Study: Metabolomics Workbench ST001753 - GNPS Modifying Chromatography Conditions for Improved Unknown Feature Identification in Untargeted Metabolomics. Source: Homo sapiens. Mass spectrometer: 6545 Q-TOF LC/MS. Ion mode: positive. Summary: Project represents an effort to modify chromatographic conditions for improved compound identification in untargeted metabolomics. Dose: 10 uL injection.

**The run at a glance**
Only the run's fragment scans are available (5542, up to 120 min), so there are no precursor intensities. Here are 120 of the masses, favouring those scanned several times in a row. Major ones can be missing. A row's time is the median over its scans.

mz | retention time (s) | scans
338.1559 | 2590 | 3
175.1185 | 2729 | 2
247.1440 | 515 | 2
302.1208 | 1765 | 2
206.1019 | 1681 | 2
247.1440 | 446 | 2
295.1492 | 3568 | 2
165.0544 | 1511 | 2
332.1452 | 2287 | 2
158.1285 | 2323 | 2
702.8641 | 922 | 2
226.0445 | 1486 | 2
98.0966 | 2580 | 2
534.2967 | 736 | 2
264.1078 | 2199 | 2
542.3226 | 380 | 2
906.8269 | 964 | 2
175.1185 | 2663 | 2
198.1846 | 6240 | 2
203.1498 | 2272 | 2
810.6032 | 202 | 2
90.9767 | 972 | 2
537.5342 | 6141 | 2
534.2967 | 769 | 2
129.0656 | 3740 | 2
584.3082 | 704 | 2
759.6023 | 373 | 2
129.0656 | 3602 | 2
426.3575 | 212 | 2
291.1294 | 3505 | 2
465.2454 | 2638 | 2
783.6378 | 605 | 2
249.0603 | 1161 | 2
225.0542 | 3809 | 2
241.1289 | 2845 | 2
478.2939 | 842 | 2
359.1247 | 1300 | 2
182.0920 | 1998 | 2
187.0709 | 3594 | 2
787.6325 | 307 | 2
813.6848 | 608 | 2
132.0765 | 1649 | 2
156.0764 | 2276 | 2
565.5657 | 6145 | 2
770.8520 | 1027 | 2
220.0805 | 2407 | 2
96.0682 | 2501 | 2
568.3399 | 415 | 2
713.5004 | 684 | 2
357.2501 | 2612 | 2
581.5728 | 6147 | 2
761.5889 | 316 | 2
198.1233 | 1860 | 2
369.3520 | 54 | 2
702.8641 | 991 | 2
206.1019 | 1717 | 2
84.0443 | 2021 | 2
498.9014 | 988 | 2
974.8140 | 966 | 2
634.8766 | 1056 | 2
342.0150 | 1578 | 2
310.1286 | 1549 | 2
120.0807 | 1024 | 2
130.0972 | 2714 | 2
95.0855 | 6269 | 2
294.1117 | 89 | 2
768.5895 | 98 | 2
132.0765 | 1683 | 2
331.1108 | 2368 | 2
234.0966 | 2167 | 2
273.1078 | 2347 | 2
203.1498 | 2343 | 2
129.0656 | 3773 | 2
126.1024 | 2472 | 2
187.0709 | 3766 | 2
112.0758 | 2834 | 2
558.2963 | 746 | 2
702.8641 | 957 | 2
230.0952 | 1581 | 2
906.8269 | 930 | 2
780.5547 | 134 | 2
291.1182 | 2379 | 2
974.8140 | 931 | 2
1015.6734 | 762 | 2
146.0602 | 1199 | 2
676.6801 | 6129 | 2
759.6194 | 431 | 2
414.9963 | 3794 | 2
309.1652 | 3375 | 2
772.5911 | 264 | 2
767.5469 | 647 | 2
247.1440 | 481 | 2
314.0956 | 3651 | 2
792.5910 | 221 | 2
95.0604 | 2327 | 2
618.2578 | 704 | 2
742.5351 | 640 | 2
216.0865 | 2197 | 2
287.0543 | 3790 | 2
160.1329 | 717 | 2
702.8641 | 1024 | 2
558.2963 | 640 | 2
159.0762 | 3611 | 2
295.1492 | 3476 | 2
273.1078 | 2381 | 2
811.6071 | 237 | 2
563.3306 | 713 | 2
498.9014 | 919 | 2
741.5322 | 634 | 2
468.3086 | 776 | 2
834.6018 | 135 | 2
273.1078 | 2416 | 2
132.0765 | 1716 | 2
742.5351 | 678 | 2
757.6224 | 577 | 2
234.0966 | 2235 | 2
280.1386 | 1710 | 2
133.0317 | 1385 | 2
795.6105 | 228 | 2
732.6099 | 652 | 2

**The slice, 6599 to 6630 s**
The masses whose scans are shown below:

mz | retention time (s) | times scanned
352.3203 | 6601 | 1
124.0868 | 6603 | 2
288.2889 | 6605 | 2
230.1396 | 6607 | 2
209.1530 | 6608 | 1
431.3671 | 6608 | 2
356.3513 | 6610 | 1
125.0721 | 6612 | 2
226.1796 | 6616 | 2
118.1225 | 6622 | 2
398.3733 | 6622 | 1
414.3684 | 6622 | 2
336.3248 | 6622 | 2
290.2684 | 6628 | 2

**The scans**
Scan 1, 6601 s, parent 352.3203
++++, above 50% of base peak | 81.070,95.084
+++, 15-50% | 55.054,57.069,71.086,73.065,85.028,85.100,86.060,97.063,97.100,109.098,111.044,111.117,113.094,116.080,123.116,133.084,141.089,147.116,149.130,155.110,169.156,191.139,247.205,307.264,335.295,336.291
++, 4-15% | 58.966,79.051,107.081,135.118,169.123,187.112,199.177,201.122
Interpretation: Best ion formula, uncertain: C22H42NO2+.
Assigned peaks: m/z 55.054 C4H7+; m/z 57.069 C4H9+; m/z 71.086 C5H11+; m/z 73.065 C4H9O+; m/z 81.070 C6H9+; m/z 85.028 C4H5O2+; m/z 85.100 C6H13+; m/z 86.060 C4H8NO+; m/z 95.084 C7H11+; m/z 97.063 C6H9O+; m/z 97.100 C7H13+; m/z 111.044 C6H7O2+; m/z 111.117 C8H15+; m/z 123.116 C9H15+; m/z 135.118 C10H15+; m/z 147.116 C11H15+; m/z 169.123 C10H17O2+; m/z 307.264 C20H35O2+; m/z 335.295 C22H39O2+; m/z 336.291 C21H38NO2+

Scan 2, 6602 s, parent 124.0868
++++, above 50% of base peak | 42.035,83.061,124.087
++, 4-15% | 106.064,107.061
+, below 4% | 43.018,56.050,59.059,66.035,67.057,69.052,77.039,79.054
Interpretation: Ion formula C6H10N3+; adduct and structure open.
Assigned peaks: m/z 42.035 C2H4N+; m/z 66.035 C4H4N+; m/z 83.061 C4H7N2+; m/z 107.061 C6H7N2+; m/z 124.087 C6H10N3+ (precursor)

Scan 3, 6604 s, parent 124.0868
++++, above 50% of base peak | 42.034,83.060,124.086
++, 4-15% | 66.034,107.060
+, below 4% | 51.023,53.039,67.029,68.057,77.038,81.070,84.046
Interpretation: Ion formula C6H10N3+; adduct and structure open.
Assigned peaks: m/z 42.034 C2H4N+; m/z 66.034 C4H4N+; m/z 83.060 C4H7N2+; m/z 107.060 C6H7N2+; m/z 124.086 C6H10N3+ (precursor)

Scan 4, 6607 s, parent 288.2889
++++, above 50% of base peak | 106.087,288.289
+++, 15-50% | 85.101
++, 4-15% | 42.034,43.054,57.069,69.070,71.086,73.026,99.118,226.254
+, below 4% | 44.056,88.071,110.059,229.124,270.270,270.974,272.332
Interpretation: [M+H]+ of C17H37NO2; a weak lead is 2-[2-(tridecan-2-ylamino)ethoxy]ethanol, CCCCCCCCCCCC(C)NCCOCCO or something close to it.
Assigned peaks: m/z 42.034 C2H4N+; m/z 43.054 C3H7+; m/z 57.069 C4H9+; m/z 69.070 C5H9+; m/z 71.086 C5H11+; m/z 85.101 C6H13+; m/z 99.118 C7H15+; m/z 106.087 C4H12NO2+; m/z 226.254 C15H32N+; m/z 288.289 C17H38NO2+ (precursor)

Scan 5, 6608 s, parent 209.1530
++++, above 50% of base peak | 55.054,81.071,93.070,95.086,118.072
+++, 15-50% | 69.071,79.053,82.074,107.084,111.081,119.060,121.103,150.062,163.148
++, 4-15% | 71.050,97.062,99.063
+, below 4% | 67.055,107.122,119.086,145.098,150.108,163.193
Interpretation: Ion formula C13H21O2+; adduct and structure open.
Candidates for C13H20O2 [M+H]+, with the chance of each: Carvyl propionate, C=C(C)C1CC=C(C)C(OC(=O)CC)C1 (11%); 2-(4-prop-1-en-2-ylcyclohexen-1-yl)ethyl acetate, C=C(C)C1CC=C(CCOC(C)=O)CC1 (4%); not listed (85%)
Assigned peaks: m/z 55.054 C4H7+; m/z 69.071 C5H9+; m/z 71.050 C4H7O+; m/z 79.053 C6H7+; m/z 81.071 C6H9+; m/z 93.070 C7H9+; m/z 95.086 C7H11+; m/z 107.084 C8H11+; m/z 111.081 C7H11O+; m/z 163.148 C12H19+

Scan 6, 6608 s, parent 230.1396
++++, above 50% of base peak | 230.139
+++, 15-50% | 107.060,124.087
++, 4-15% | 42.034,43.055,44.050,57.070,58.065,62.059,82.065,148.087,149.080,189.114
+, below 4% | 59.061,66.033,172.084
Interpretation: Ion formula C12H16N5+; adduct and structure open. Class: Diazines.
Assigned peaks: m/z 42.034 C2H4N+; m/z 43.055 C3H7+; m/z 44.050 C2H6N+; m/z 57.070 C4H9+; m/z 58.065 C3H8N+; m/z 59.061 C2H7N2+; m/z 66.033 C4H4N+; m/z 82.065 C5H8N+; m/z 107.060 C6H7N2+; m/z 124.087 C6H10N3+; m/z 148.087 C8H10N3+; m/z 189.114 C10H13N4+; m/z 230.139 C12H16N5+ (precursor)

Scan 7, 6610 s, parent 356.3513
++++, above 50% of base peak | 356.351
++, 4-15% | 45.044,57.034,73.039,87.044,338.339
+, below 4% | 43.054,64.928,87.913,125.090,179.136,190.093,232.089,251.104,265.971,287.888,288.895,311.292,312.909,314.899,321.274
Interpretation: Best ion formula, uncertain: C22H46NO2+.

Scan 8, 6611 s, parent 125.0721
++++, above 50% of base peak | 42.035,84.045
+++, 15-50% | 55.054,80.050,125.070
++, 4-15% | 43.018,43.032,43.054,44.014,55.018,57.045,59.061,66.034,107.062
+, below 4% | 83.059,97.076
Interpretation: Ion formula C6H9N2O+; adduct and structure open.
Assigned peaks: m/z 42.035 C2H4N+; m/z 43.018 C2H3O+; m/z 43.054 C3H7+; m/z 44.014 CH2NO+; m/z 55.018 C3H3O+; m/z 55.054 C4H7+; m/z 57.045 C2H5N2+; m/z 59.061 C2H7N2+; m/z 66.034 C4H4N+; m/z 80.050 C5H6N+; m/z 84.045 C4H6NO+; m/z 125.070 C6H9N2O+ (precursor)

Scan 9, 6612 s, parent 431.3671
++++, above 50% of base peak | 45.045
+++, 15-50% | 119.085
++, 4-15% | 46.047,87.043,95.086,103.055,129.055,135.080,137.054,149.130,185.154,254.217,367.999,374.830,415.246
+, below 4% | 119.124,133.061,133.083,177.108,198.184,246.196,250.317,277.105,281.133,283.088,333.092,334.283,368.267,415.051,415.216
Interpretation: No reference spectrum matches. No confident formula. Low-mass fragments fit 119.085 C9H11+, 95.086 C7H11+.

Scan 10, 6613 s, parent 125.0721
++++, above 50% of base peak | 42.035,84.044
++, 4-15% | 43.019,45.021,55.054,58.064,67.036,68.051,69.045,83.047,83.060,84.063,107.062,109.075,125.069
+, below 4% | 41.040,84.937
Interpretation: Ion formula C6H9N2O+; adduct and structure open.
Assigned peaks: m/z 42.035 C2H4N+; m/z 43.019 C2H3O+; m/z 55.054 C4H7+; m/z 58.064 C3H8N+; m/z 69.045 C3H5N2+; m/z 83.060 C4H7N2+; m/z 84.044 C4H6NO+; m/z 125.069 C6H9N2O+ (precursor)

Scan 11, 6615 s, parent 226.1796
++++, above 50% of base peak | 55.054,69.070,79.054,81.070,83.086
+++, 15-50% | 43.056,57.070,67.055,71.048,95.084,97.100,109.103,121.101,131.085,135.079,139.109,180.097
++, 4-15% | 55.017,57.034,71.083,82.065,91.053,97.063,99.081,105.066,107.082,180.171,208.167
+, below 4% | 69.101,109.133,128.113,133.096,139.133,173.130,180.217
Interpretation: Ion formula C13H24NO2+; adduct and structure open.
Assigned peaks: m/z 43.056 C3H7+; m/z 55.017 C3H3O+; m/z 55.054 C4H7+; m/z 57.034 C3H5O+; m/z 57.070 C4H9+; m/z 67.055 C5H7+; m/z 69.070 C5H9+; m/z 71.048 C4H7O+; m/z 79.054 C6H7+; m/z 81.070 C6H9+; m/z 82.065 C5H8N+; m/z 83.086 C6H11+; m/z 95.084 C7H11+; m/z 97.100 C7H13+; m/z 99.081 C6H11O+; m/z 121.101 C9H13+; m/z 131.085 C10H11+

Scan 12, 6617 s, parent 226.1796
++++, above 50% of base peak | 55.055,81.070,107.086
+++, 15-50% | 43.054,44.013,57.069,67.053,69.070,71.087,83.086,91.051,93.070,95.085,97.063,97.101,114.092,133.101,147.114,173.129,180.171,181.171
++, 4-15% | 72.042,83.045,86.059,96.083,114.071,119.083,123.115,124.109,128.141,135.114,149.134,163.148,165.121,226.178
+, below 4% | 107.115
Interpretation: Ion formula C13H24NO2+; adduct and structure open.
Assigned peaks: m/z 43.054 C3H7+; m/z 44.013 CH2NO+; m/z 55.055 C4H7+; m/z 57.069 C4H9+; m/z 67.053 C5H7+; m/z 69.070 C5H9+; m/z 81.070 C6H9+; m/z 83.086 C6H11+; m/z 86.059 C4H8NO+; m/z 93.070 C7H9+; m/z 95.085 C7H11+; m/z 97.101 C7H13+; m/z 107.086 C8H11+; m/z 114.092 C6H12NO+; m/z 133.101 C10H13+; m/z 163.148 C12H19+; m/z 226.178 C13H24NO2+ (precursor)

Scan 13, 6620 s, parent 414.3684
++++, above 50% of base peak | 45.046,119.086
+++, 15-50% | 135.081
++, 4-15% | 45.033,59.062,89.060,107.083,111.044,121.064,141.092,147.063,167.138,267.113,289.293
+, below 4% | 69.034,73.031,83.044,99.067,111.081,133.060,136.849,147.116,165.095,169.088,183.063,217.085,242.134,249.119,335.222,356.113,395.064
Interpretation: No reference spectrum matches. Ranked ion formulas (unconfirmed): C23H48N3O3+, score 0.32. Low-mass fragments fit 135.081 C9H11O+, 119.086 C9H11+, 89.060 C4H9O2+, 59.062 C2H7N2+, 45.033 C2H5O+.

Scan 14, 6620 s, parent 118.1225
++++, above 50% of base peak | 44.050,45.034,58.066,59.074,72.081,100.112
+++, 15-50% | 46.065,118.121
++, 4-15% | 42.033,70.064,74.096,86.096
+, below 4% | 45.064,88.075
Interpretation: Tentative: N,N-Diethylethanolamine (C6H15NO, [M+H]+), C(C)N(CC)CCO, or a close isomer.
Assigned peaks: m/z 44.050 C2H6N+; m/z 45.034 C2H5O+; m/z 46.065 C2H8N+; m/z 58.066 C3H8N+; m/z 70.064 C4H8N+; m/z 72.081 C4H10N+; m/z 74.096 C4H12N+; m/z 100.112 C6H14N+; m/z 118.121 C6H16NO+ (precursor)

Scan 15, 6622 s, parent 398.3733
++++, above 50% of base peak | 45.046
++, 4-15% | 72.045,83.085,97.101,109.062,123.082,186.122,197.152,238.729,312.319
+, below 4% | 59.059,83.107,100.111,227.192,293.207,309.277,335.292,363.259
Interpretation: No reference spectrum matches. Ranked ion formulas (unconfirmed): C23H48N3O2+, score 0.34. Low-mass fragments fit 97.101 C7H13+, 83.085 C6H11+, 72.045 C3H6NO+.

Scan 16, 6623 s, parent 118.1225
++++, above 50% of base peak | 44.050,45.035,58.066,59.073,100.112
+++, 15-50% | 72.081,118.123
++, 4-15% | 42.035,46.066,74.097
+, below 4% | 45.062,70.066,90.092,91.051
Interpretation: [M+H]+, C6H15NO, CCN(CC)CCO, N,N-Diethylethanolamine [level 2]. Class: Organic nitrogen compounds / Organonitrogen compounds.
Assigned peaks: m/z 44.050 C2H6N+; m/z 45.035 C2H5O+; m/z 46.066 C2H8N+; m/z 58.066 C3H8N+; m/z 70.066 C4H8N+; m/z 72.081 C4H10N+; m/z 74.097 C4H12N+; m/z 100.112 C6H14N+; m/z 118.123 C6H16NO+ (precursor)

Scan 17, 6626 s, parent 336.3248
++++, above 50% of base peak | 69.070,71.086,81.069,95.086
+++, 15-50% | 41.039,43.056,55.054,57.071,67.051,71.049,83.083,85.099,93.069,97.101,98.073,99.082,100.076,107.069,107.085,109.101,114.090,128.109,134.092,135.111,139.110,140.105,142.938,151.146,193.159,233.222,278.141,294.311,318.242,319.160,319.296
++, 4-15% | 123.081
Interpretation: Tentatively the lipid FA 22:2 amide (C22H41NO, [M+H]+).
Assigned peaks: m/z 41.039 C3H5+; m/z 55.054 C4H7+; m/z 57.071 C4H9+; m/z 69.070 C5H9+; m/z 71.049 C4H7O+; m/z 71.086 C5H11+; m/z 81.069 C6H9+; m/z 93.069 C7H9+; m/z 95.086 C7H11+; m/z 97.101 C7H13+; m/z 100.076 C5H10NO+; m/z 107.085 C8H11+; m/z 109.101 C8H13+; m/z 123.081 C8H11O+; m/z 193.159 C13H21O+

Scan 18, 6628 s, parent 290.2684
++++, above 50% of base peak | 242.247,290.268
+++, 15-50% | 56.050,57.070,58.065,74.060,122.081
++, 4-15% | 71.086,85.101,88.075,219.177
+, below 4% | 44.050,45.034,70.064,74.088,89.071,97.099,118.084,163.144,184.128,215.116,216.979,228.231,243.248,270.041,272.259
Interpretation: [M+H]+ of C16H35NO3; a weak lead is N,N-bis(2-hydroxyethyl)dodecan-1-amine oxide, CCCCCCCCCCCC[N+]([O-])(CCO)CCO or something close to it. Class: Organonitrogen compounds.
Candidates for C16H35NO3 [M+H]+, with the chance of each: N,N-bis(2-hydroxyethyl)dodecan-1-amine oxide, CCCCCCCCCCCC[N+]([O-])(CCO)CCO (30%); not listed (70%)
Assigned peaks: m/z 44.050 C2H6N+; m/z 56.050 C3H6N+; m/z 57.070 C4H9+; m/z 58.065 C3H8N+; m/z 70.064 C4H8N+; m/z 71.086 C5H11+; m/z 74.060 C3H8NO+; m/z 85.101 C6H13+; m/z 88.075 C4H10NO+; m/z 122.081 C4H12NO3+; m/z 228.231 C14H30NO+; m/z 242.247 C15H32NO+; m/z 272.259 C16H34NO2+; m/z 290.268 C16H36NO3+ (precursor)

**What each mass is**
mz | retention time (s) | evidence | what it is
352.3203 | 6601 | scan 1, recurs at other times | tentatively C22H42NO2+ (perhaps background, or a peak's tail)
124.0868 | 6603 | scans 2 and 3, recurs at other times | C6H10N3+ (perhaps background, or a peak's tail)
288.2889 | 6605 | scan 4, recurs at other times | tentatively 2-[2-(tridecan-2-ylamino)ethoxy]ethanol or an isomer, C17H37NO2 [M+H]+ (perhaps background, or a peak's tail)
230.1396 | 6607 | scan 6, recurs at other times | C12H16N5+ (perhaps background, or a peak's tail)
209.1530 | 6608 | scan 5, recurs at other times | C13H21O2+ (perhaps background, or a peak's tail)
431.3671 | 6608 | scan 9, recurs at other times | not assigned (perhaps background, or a peak's tail)
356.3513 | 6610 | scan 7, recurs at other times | tentatively C22H46NO2+ (perhaps background, or a peak's tail)
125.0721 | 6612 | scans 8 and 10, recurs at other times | C6H9N2O+ (perhaps background, or a peak's tail)
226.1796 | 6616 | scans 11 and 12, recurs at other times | C13H24NO2+ (perhaps background, or a peak's tail)
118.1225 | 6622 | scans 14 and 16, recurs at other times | putatively N,N-Diethylethanolamine, C6H15NO [M+H]+, usually a lab contaminant (perhaps background, or a peak's tail)
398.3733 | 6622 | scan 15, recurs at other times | not assigned (perhaps background, or a peak's tail)
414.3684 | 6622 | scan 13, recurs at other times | not assigned (perhaps background, or a peak's tail)
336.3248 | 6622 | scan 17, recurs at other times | tentatively FA 22:2 amide, C22H41NO [M+H]+, usually a lab contaminant (perhaps background, or a peak's tail)
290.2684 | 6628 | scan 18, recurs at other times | tentatively N,N-bis(2-hydroxyethyl)dodecan-1-amine oxide or an isomer, C16H35NO3 [M+H]+, usually a lab contaminant (perhaps background, or a peak's tail)